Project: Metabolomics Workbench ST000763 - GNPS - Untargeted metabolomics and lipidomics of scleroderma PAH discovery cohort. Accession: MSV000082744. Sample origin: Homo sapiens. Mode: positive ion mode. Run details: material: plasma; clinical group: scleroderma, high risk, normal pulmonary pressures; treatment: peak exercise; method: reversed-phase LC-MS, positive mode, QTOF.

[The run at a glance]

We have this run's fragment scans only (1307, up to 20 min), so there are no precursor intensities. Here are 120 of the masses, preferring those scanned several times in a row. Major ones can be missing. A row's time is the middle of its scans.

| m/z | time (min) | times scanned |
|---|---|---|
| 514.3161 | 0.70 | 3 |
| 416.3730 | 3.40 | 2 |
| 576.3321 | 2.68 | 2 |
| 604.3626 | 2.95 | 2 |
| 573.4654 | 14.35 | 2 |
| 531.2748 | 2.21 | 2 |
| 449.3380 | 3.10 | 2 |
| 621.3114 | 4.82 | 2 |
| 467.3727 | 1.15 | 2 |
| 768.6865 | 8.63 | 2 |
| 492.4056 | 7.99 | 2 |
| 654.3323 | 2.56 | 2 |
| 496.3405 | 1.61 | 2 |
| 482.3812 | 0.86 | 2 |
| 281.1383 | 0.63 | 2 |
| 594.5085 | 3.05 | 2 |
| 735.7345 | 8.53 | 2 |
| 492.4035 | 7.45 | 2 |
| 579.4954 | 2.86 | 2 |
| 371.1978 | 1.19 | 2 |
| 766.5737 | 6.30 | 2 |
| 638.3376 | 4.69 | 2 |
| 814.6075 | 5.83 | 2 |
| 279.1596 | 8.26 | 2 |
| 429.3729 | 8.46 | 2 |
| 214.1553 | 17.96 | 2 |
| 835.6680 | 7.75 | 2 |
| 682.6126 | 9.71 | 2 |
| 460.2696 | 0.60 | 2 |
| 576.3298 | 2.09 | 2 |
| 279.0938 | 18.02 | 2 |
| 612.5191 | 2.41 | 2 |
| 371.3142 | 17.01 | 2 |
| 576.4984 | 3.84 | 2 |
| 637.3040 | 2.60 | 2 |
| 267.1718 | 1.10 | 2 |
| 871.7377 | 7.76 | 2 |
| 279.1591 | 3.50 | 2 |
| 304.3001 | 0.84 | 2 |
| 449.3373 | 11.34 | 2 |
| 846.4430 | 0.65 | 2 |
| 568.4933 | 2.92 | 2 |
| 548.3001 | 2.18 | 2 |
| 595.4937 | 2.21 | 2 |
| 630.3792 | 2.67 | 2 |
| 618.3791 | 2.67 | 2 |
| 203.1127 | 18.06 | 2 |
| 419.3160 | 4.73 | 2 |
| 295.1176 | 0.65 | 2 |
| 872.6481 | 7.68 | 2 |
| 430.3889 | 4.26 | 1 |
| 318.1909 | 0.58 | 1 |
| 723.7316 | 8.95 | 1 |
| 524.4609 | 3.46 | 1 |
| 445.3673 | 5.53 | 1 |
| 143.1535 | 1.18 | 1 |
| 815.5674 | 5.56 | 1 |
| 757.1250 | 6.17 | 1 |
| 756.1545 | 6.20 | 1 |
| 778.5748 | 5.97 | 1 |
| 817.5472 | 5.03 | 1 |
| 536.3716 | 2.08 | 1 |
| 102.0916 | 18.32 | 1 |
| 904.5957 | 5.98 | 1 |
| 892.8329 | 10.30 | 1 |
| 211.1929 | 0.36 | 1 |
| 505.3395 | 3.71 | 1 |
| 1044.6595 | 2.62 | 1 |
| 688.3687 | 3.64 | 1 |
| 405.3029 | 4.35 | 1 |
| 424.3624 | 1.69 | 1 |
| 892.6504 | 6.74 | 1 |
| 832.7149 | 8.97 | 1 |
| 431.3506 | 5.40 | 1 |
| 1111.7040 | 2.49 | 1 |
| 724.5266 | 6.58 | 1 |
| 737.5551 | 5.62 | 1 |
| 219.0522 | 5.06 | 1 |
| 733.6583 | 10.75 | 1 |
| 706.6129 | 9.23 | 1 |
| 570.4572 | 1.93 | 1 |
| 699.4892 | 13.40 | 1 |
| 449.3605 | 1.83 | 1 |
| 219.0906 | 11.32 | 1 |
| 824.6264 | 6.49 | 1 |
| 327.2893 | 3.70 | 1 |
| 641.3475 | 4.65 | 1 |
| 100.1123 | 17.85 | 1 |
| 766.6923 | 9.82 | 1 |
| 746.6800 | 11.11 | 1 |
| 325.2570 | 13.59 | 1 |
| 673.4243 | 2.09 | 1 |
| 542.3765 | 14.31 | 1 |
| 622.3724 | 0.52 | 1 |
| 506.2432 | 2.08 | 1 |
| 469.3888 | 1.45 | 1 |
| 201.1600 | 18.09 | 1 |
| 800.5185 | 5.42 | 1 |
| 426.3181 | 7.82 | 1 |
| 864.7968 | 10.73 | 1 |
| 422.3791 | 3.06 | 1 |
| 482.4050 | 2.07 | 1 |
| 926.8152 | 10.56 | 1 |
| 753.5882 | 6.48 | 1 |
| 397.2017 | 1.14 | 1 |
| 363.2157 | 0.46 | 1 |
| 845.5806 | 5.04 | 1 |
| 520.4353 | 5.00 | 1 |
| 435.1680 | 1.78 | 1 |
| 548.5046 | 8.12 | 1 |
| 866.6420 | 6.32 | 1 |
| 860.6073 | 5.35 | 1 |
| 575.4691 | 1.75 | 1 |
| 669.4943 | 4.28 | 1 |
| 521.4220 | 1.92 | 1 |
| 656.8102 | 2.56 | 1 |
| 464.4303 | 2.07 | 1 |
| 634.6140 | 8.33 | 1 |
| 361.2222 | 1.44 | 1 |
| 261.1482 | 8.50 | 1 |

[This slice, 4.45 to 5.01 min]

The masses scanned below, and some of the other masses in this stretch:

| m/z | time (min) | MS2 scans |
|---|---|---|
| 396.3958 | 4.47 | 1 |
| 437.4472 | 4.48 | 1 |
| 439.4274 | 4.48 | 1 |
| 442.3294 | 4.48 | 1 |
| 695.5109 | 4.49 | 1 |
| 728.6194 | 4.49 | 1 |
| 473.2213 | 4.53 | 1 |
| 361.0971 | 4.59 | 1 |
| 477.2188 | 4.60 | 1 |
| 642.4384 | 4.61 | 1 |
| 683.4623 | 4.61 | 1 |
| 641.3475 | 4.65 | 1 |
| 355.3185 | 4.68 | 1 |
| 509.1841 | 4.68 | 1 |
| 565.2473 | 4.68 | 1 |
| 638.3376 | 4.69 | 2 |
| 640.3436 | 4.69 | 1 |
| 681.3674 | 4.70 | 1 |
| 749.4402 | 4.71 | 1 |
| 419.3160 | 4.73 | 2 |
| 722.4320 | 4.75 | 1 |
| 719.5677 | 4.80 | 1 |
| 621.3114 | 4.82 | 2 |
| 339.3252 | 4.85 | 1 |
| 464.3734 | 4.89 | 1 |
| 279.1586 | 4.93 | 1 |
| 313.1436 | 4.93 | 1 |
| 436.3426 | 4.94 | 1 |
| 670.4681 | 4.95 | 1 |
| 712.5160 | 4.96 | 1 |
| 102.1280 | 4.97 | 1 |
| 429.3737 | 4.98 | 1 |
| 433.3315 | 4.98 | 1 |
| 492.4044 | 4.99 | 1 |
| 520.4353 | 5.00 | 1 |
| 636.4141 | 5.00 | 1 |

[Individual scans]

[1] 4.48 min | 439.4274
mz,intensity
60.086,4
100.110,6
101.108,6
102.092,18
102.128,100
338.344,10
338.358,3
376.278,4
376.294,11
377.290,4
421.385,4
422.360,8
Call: Tentative formulas, best first: C27H55N2O2+, score 0.26. By mass alone: 102.128 C6H16N+, 102.092 C5H12NO+, 101.108 C5H13N2+.

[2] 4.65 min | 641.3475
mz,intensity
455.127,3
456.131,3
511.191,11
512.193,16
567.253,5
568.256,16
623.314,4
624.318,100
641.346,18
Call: Tentative formulas, best first: C39H46N4NaO3+, score 0.13.

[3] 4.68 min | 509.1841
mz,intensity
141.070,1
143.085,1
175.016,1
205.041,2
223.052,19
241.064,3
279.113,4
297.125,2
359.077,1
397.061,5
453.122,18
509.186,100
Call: Likely metal adduct ion.

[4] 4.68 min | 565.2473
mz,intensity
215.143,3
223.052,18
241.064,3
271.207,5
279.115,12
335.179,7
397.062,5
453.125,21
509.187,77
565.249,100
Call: Best ion formula, uncertain: C29H43O7P2+.
Assigned peaks: 223.052 C11H12O3P+; 271.207 C19H27O+; 279.115 C15H20O3P+; 397.062 C17H19O7P2+; 453.125 C21H27O7P2+; 509.187 C25H35O7P2+; 565.249 C29H43O7P2+ (precursor)

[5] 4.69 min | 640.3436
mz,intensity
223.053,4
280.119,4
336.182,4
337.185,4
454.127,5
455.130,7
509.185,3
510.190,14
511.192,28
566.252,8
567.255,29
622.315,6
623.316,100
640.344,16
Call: Tentative formulas, best first: C35H50N3O6S+, score 0.10. Losses from the precursor: NH3 to 623.316.

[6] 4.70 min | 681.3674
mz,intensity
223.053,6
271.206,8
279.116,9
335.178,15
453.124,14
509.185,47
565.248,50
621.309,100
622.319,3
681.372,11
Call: Tentative formulas, best first: C30H58NaO15+, score 0.20.

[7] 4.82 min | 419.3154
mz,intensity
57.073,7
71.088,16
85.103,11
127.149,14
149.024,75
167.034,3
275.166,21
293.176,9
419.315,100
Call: [M+H]+ of C26H42O4; probably Diisononyl phthalate, CC(C)CCCCCCOC(=O)c1ccccc1C(=O)OCCCCCCC(C)C or a near isomer. Class: Benzene and substituted derivatives.
Assigned peaks: 127.149 C9H19+; 149.024 C8H5O3+; 275.166 C17H23O3+; 293.176 C17H25O4+; 419.315 C26H43O4+ (precursor)

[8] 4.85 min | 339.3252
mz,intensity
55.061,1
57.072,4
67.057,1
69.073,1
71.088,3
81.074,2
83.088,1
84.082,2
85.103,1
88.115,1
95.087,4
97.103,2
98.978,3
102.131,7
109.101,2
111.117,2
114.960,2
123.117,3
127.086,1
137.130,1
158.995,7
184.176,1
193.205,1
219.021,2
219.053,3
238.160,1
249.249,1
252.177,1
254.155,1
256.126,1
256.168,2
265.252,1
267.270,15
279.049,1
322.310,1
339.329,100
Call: By mass alone: 123.117 C9H15+, 111.117 C8H15+, 109.101 C8H13+.

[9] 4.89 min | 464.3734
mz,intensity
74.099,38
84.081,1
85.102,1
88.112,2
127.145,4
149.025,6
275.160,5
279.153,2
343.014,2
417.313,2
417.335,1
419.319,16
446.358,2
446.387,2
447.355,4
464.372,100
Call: Best ion formula, uncertain: C28H50NO4+. A better scan would help confirm this.

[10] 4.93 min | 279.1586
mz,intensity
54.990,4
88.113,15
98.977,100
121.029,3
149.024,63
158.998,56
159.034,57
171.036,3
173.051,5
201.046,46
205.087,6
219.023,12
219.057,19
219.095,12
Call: Likely calcium adduct ion: CaC10H27N2O4+.

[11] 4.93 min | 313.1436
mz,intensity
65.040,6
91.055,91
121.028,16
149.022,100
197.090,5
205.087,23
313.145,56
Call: The ion is C19H21O4+. A better scan would help confirm this.
Assigned peaks: 65.040 C5H5+; 91.055 C7H7+; 121.028 C7H5O2+; 205.087 C12H13O3+; 313.145 C19H21O4+ (precursor)

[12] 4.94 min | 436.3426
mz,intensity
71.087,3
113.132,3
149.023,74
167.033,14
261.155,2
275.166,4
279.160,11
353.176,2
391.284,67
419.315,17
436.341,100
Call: [M+NH4]+ of C26H42O4; probably Diisononyl phthalate, CC(C)CCCCCCOC(=O)c1ccccc1C(=O)OCCCCCCC(C)C or a near isomer. A better scan would help confirm this.
Assigned peaks: 71.087 C5H11+; 149.023 C8H5O3+; 167.033 C8H7O4+; 279.160 C16H23O4+; 391.284 C24H39O4+; 419.315 C26H43O4+; 436.341 C26H46NO4+ (precursor)

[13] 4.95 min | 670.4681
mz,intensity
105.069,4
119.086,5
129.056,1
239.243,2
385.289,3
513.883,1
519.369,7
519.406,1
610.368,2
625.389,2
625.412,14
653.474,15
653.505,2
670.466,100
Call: Losses from the precursor: C2H7N to 625.412. By mass alone: 119.086 C9H11+.

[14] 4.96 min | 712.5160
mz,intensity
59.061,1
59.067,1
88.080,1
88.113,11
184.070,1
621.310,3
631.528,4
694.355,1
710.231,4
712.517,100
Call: By mass alone: 88.113 C5H14N+, 59.061 C2H7N2+.

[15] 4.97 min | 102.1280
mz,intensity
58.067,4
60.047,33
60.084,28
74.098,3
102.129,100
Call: Best ion formula, uncertain: C6H16N+.

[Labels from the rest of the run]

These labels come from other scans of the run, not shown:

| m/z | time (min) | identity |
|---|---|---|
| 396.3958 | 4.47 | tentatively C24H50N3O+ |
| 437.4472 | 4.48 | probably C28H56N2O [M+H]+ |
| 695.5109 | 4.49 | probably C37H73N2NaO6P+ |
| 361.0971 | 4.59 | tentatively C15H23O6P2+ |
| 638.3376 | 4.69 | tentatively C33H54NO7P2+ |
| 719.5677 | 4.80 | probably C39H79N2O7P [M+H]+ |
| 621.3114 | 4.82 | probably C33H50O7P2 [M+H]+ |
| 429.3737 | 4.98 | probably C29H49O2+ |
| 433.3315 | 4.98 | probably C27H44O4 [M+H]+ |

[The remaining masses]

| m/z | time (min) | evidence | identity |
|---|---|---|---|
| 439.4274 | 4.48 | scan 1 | not assigned |
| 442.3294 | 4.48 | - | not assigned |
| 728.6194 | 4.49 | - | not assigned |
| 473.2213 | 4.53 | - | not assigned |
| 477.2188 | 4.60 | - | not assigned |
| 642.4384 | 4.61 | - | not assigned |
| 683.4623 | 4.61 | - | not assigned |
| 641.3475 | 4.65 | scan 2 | not assigned |
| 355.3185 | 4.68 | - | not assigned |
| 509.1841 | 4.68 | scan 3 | probably a metal adduct ion |
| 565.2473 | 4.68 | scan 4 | tentatively C29H43O7P2+ |
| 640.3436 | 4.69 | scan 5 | not assigned |
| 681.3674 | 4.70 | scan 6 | not assigned |
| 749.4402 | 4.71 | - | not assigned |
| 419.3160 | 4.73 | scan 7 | likely Diisononyl phthalate or an isomer, C26H42O4 [M+H]+, usually a lab contaminant |
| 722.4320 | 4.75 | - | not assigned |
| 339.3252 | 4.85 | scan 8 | not assigned |
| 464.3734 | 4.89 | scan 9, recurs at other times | tentatively C28H50NO4+ (perhaps background, or a peak's tail) |
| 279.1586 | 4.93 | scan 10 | probably a calcium adduct ion |
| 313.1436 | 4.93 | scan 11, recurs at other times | probably C19H21O4+ (perhaps background, or a peak's tail) |
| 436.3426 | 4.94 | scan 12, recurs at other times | likely Diisononyl phthalate or an isomer, C26H42O4 [M+NH4]+, usually a lab contaminant (perhaps background, or a peak's tail) |
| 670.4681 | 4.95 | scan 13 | not assigned |
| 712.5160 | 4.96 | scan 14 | not assigned |
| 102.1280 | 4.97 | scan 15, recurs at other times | tentatively C6H16N+ (perhaps background, or a peak's tail) |
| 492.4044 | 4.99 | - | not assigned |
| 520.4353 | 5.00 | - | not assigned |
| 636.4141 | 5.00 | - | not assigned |